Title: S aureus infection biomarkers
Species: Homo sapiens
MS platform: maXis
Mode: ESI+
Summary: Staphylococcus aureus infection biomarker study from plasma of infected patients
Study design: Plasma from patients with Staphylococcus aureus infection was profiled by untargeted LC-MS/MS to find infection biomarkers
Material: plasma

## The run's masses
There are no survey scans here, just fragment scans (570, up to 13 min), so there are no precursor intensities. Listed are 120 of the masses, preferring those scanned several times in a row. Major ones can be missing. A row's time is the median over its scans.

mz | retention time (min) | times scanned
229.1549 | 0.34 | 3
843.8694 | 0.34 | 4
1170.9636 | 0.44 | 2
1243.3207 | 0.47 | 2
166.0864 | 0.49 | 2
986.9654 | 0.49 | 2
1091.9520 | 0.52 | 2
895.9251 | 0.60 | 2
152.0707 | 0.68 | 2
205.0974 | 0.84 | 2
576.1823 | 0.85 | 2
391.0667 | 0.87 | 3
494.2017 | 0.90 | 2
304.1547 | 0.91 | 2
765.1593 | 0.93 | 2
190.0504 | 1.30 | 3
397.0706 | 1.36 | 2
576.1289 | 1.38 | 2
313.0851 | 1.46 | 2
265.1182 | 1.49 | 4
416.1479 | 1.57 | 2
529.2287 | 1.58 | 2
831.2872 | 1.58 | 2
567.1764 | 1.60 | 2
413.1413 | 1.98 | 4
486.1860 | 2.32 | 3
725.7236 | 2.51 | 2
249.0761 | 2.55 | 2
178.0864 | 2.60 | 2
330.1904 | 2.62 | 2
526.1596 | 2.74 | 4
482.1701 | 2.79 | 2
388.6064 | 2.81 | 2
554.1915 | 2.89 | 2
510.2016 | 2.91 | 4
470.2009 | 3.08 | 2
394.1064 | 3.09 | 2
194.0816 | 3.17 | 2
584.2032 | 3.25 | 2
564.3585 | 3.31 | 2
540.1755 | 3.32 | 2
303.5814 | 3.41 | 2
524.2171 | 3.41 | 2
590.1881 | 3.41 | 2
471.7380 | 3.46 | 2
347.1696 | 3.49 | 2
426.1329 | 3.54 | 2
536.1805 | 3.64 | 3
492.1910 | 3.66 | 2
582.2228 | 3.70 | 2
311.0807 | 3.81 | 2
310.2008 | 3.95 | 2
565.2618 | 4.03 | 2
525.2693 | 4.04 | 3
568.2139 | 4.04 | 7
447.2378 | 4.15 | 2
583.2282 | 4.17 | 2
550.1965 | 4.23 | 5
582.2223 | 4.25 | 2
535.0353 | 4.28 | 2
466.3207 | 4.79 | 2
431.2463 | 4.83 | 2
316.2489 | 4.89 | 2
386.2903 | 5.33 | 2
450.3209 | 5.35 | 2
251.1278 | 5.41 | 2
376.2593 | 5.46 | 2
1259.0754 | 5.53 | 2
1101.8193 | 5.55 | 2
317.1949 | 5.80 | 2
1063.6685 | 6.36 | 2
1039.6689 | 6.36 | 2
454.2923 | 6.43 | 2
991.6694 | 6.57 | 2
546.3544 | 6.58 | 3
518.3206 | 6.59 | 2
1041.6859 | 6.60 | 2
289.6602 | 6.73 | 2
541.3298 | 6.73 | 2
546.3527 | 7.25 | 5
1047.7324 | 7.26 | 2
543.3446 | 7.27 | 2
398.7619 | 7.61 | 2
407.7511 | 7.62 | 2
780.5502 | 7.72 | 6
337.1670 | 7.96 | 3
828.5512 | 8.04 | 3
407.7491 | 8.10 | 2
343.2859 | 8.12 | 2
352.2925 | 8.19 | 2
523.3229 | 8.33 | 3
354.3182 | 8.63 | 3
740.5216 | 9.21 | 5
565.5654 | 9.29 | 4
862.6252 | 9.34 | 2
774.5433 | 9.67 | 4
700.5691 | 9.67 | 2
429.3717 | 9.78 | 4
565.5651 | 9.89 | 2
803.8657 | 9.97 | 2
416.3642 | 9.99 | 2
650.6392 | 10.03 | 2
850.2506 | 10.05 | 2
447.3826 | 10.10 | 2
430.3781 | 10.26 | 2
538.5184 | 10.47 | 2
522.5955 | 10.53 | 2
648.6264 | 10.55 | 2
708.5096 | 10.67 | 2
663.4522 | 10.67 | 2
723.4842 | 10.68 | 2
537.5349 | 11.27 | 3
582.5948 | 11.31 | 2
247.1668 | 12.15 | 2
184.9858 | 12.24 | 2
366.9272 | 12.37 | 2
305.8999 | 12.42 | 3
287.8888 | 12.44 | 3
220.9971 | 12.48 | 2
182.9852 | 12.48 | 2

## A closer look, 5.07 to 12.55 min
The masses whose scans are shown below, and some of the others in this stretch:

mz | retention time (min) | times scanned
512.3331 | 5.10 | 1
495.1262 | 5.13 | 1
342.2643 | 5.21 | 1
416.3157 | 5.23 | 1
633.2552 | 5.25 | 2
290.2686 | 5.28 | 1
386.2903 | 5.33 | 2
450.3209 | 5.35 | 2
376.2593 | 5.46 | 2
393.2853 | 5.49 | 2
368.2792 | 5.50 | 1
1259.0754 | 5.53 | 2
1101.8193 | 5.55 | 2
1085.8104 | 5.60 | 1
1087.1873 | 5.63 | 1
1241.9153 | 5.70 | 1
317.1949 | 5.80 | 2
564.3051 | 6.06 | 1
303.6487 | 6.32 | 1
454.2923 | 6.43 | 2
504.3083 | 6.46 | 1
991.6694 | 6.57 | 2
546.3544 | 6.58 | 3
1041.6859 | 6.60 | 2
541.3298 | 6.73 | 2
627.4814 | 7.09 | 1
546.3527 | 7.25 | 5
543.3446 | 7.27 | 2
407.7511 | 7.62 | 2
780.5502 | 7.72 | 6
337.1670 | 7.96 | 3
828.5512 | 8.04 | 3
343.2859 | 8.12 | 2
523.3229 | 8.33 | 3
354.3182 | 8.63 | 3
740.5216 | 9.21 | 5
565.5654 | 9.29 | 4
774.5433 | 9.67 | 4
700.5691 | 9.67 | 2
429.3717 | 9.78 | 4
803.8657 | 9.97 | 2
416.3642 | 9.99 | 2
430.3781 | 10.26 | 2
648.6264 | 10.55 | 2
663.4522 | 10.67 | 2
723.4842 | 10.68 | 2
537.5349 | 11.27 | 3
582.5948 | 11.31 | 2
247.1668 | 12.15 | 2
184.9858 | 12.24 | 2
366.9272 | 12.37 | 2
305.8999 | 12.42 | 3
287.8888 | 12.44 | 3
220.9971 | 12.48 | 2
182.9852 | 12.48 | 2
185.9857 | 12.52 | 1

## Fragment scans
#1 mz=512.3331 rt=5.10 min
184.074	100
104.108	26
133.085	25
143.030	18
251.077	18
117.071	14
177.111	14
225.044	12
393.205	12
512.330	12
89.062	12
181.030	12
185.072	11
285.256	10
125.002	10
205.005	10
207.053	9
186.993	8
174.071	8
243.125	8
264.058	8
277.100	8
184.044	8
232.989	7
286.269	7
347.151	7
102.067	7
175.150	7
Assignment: Likely formula C24H50NO8P ([M+H]+, ion C24H51NO8P+). Likely class: Glycerophospholipids.
Assigned peaks:
  117.071 = C9H9+
  133.085 = C6H13O3+
  177.111 = C8H17O4+
  184.074 = C5H15NO4P+
  285.256 = C21H33+
  512.330 = precursor

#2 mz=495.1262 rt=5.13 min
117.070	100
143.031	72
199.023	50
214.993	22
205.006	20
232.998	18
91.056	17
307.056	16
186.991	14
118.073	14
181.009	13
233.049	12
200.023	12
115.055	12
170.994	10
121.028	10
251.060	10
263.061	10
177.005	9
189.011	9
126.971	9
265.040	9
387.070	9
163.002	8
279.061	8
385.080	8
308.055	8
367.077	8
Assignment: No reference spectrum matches. No confident formula. Low-mass fragments fit 117.070 C9H9+, 115.055 C9H7+.

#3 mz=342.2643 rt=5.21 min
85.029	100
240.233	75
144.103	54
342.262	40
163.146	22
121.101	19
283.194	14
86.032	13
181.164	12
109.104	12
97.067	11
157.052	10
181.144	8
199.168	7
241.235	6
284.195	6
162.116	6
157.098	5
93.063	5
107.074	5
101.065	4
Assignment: Tentative composition C19H36NO4+. A better scan would help confirm this.

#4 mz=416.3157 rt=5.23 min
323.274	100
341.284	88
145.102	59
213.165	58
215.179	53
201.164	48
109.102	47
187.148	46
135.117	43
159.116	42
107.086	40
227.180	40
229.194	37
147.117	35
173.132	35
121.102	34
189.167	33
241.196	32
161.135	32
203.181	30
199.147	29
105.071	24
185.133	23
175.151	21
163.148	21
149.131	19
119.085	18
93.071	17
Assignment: [M+H-H2O]+ of C26H43NO4; a weak lead is Glycolithocholic acid, CC(CCC(=O)NCC(=O)O)C1CCC2C3CCC4CC(O)CCC4(C)C3CCC12C or something close to it. Likely class: Steroids and steroid derivatives.
Assigned peaks:
  93.071 = C7H9+
  105.071 = C8H9+
  107.086 = C8H11+
  109.102 = C8H13+
  119.085 = C9H11+
  135.117 = C10H15+
  145.102 = C11H13+
  147.117 = C11H15+
  159.116 = C12H15+
  163.148 = C12H19+
  173.132 = C13H17+
  185.133 = C14H17+
  187.148 = C14H19+
  201.164 = C15H21+
  203.181 = C15H23+
  215.179 = C16H23+
  227.180 = C17H23+
  229.194 = C17H25+
  241.196 = C18H25+
  323.274 = C24H35+ loss of C2H7NO3
  341.284 = C24H37O+ loss of C2H5NO2

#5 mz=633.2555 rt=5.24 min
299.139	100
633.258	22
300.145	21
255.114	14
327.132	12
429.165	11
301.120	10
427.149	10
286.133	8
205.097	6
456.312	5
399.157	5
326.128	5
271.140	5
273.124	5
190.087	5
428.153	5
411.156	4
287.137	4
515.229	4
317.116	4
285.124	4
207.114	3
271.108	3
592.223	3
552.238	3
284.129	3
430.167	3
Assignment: Tentative composition C33H37N4O9+.
Assigned peaks:
  190.087 = C11H12NO2+
  205.097 = C11H13N2O2+
  255.114 = C15H15N2O2+
  273.124 = C15H17N2O3+
  286.133 = C19H16N3+
  299.139 = C17H19N2O3+
  301.120 = C16H17N2O4+
  326.128 = C21H16N3O+
  327.132 = C18H19N2O4+
  411.156 = C22H23N2O6+
  429.165 = C22H25N2O7+
  633.258 = precursor

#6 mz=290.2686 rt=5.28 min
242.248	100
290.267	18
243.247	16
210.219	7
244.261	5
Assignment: Tentative composition C16H36NO3+.
Assigned peaks:
  242.248 = C15H32NO+ loss of CH4O2
  290.267 = precursor

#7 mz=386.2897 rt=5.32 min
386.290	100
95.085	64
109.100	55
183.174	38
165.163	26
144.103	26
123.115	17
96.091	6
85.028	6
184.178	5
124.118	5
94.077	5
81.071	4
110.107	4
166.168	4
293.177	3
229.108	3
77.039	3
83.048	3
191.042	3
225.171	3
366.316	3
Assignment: Likely formula C21H39NO5 ([M+H]+, ion C21H40NO5+).
Assigned peaks:
  77.039 = C6H5+
  83.048 = C5H7O+
  85.028 = C4H5O2+
  95.085 = C7H11+
  109.100 = C8H13+
  144.103 = C7H14NO2+
  165.163 = C12H21+
  183.174 = C12H23O+
  229.108 = C11H17O5+
  386.290 = precursor

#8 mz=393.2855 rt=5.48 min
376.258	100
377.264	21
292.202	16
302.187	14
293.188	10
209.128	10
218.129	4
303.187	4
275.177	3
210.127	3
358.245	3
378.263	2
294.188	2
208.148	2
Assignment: [M+NH4]+ of C21H33N3O3; best candidate, uncertain: CC(C)(C)C(=O)Nc1cc(NC(=O)C(C)(C)C)cc(NC(=O)C(C)(C)C)c1. Likely class: Benzene and substituted derivatives.
Possible structures for C21H33N3O3 [M+NH4]+ (probability):
  67% CC(C)(C)C(=O)Nc1cc(NC(=O)C(C)(C)C)cc(NC(=O)C(C)(C)C)c1
  5% N-[3,5-bis(2-methylbutanoylamino)phenyl]-2-methylbutanamide, CCC(C)C(=O)Nc1cc(NC(=O)C(C)CC)cc(NC(=O)C(C)CC)c1
  28% none of these
Assigned peaks:
  209.128 = C11H17N2O2+
  292.202 = C16H26N3O2+
  302.187 = C19H26O3+•
  376.258 = C21H34N3O3+ loss of NH3

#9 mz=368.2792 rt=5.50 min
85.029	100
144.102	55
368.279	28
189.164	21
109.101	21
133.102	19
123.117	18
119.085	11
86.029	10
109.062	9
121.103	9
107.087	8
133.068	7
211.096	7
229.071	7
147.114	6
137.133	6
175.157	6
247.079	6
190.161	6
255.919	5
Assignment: Composition C21H38NO4+; not identified further. Likely class: Fatty Acyls.
Assigned peaks:
  85.029 = C4H5O2+
  109.101 = C8H13+
  119.085 = C9H11+
  123.117 = C9H15+
  137.133 = C10H17+
  144.102 = C7H14NO2+
  189.164 = C14H21+
  211.096 = C11H15O4+
  368.279 = precursor

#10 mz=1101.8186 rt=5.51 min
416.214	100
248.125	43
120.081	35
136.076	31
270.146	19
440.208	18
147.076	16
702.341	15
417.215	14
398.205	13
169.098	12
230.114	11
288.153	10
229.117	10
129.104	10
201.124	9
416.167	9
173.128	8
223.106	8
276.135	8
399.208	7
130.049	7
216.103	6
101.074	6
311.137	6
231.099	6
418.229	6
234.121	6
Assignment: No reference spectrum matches. No confident formula. Low-mass fragments fit 147.076 C5H11N2O3+, 136.076 C8H10NO+, 120.081 C8H10N+. Commonly read as 136.076 (tyrosine immonium), 120.081 (phenylalanine immonium), though other structures fit.

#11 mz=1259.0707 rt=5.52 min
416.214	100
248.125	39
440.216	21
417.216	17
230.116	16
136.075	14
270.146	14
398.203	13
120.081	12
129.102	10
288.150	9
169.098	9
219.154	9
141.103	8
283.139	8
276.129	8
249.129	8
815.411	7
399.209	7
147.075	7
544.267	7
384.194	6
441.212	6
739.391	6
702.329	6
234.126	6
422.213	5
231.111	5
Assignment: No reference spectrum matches. No confident formula. Low-mass fragments fit 141.103 C7H13N2O+, 120.081 C8H10N+.

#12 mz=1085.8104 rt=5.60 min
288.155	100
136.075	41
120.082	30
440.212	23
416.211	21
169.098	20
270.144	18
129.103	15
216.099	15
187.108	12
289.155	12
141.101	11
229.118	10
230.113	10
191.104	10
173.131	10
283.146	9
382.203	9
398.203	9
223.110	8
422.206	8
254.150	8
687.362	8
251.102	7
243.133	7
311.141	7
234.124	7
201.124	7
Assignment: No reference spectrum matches. No confident formula. Low-mass fragments fit 120.082 C8H10N+. Commonly read as 120.082 (phenylalanine immonium), though other structures fit.

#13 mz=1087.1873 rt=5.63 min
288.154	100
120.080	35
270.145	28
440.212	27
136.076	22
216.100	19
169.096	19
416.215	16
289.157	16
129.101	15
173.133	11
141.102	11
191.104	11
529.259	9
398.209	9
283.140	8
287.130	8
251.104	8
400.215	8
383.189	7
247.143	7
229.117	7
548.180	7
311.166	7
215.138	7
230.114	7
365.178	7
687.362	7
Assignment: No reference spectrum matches. No confident formula. Low-mass fragments fit 173.133 C13H17+, 136.076 C8H10NO+, 120.080 C8H10N+. Commonly read as 136.076 (tyrosine immonium), 120.080 (phenylalanine immonium), though other structures fit.

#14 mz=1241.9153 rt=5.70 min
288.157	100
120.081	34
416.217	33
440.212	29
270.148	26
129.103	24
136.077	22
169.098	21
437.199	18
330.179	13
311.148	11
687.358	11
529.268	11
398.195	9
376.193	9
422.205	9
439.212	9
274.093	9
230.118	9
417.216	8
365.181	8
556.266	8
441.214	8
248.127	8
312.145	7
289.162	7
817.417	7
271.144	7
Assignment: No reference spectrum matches. No confident formula. Low-mass fragments fit 136.077 C8H10NO+, 129.103 C6H13N2O+, 120.081 C8H10N+. Commonly read as 136.077 (tyrosine immonium), 120.081 (phenylalanine immonium), though other structures fit.

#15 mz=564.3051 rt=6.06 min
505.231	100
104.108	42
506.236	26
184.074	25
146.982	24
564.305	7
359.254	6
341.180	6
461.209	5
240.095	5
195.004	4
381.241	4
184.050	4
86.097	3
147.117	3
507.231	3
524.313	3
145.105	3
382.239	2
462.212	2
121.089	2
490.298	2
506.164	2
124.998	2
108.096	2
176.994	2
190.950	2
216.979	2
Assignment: Likely the lipid LPC 20:5 (C28H48NO7P, [M+Na]+).
Assigned peaks:
  104.108 = C5H14NO+
  146.982 = C2H5NaO4P+
  359.254 = C21H36NaO3+
  505.231 = C25H39NaO7P+ loss of C3H9N
  564.305 = precursor

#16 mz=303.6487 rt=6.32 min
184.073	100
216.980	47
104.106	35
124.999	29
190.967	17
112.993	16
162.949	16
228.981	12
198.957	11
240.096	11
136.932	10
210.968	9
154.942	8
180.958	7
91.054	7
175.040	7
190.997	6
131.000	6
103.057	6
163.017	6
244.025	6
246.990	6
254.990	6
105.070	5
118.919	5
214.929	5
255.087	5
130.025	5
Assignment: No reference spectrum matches. No confident formula. Low-mass fragments fit 91.054 C7H7+.

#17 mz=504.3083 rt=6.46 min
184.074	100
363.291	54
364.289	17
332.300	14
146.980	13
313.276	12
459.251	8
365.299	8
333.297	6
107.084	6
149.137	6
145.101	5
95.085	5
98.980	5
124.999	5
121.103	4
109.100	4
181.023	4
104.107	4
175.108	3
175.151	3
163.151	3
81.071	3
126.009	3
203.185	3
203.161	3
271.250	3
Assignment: Composition C25H47NO7P+; not identified further. Likely class: Glycerophospholipids.
Assigned peaks:
  95.085 = C7H11+
  124.999 = C2H6O4P+
  145.101 = C11H13+
  184.074 = C5H15NO4P+
  313.276 = C19H37O3+
  363.291 = C23H39O3+
  459.251 = C23H40O7P+ loss of C2H7N

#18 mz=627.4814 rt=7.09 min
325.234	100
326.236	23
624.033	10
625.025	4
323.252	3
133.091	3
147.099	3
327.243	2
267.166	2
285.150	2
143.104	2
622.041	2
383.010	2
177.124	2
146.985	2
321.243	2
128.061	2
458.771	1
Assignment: Composition C34H68NaO8+; not identified further.
Assigned peaks:
  325.234 = C17H34NaO4+

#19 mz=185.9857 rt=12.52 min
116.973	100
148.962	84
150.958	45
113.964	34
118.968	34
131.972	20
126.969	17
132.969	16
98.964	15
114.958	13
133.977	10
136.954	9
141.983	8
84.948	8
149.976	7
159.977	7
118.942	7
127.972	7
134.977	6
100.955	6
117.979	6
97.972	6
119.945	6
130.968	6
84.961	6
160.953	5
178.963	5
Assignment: Reads as inorganic or metal-containing ion.

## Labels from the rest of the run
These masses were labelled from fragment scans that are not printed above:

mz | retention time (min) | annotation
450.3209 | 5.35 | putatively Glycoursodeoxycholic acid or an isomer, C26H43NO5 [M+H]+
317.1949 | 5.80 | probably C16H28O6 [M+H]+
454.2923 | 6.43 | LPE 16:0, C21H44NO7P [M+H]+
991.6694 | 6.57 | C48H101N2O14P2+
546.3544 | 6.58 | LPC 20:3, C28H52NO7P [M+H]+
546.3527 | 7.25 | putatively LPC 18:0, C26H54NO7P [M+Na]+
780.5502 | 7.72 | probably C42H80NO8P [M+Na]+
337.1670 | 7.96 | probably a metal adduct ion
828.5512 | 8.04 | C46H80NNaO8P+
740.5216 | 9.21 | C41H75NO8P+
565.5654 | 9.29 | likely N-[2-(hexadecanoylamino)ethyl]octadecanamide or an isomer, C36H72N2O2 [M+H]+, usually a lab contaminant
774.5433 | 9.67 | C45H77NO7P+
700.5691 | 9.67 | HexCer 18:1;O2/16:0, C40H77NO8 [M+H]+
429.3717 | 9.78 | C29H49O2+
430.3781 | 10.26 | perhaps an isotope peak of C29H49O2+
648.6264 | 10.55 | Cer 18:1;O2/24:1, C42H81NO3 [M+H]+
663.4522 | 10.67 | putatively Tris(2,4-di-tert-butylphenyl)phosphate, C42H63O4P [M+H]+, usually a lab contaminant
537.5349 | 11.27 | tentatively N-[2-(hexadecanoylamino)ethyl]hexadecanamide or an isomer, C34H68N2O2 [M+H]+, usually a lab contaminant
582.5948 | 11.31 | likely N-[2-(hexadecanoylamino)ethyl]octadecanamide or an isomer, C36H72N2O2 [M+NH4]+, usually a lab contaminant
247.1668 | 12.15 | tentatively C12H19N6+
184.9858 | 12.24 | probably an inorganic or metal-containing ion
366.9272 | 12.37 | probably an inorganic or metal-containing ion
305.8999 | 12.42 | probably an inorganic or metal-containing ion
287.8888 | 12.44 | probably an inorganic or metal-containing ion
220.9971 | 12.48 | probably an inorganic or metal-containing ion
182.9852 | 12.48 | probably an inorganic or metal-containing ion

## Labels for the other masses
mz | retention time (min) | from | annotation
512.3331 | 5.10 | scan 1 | probably C24H50NO8P [M+H]+
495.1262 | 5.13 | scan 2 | unknown
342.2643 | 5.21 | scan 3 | tentatively C19H36NO4+
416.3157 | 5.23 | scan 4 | tentatively Glycolithocholic acid or an isomer, C26H43NO4 [M+H-H2O]+
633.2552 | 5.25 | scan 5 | tentatively C33H37N4O9+
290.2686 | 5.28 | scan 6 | tentatively C16H36NO3+
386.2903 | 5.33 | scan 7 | probably C21H39NO5 [M+H]+
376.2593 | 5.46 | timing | probably [M+H]+ of the molecule that gives 393.2853 (C21H33N3O3), usually a lab contaminant
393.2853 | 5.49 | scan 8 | tentatively CC(C)(C)C(=O)Nc1cc(NC(=O)C(C)(C)C)cc(NC(=O)C(C)(C)C)c1, C21H33N3O3 [M+NH4]+, usually a lab contaminant
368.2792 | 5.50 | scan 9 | C21H38NO4+
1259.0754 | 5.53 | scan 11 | unknown
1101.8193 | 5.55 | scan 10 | unknown
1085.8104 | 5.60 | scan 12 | unknown
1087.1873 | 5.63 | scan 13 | unknown
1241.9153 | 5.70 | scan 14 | unknown
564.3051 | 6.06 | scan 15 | likely LPC 20:5, C28H48NO7P [M+Na]+
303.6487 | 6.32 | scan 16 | unknown
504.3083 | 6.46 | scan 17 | C25H47NO7P+
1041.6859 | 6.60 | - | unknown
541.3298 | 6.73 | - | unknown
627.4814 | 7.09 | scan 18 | C34H68NaO8+
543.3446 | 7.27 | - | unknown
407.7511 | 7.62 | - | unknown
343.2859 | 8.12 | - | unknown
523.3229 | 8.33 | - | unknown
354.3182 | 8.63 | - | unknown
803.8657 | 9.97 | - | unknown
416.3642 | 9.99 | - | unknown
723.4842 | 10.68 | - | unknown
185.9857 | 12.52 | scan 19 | probably an inorganic or metal-containing ion

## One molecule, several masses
- At 5.49 min, 2 masses probably come from one molecule, tentatively CC(C)(C)C(=O)Nc1cc(NC(=O)C(C)(C)C)cc(NC(=O)C(C)(C)C)c1 (C21H33N3O3), usually a lab contaminant: 393.2853 [M+NH4]+ and 376.2593 [M+H]+.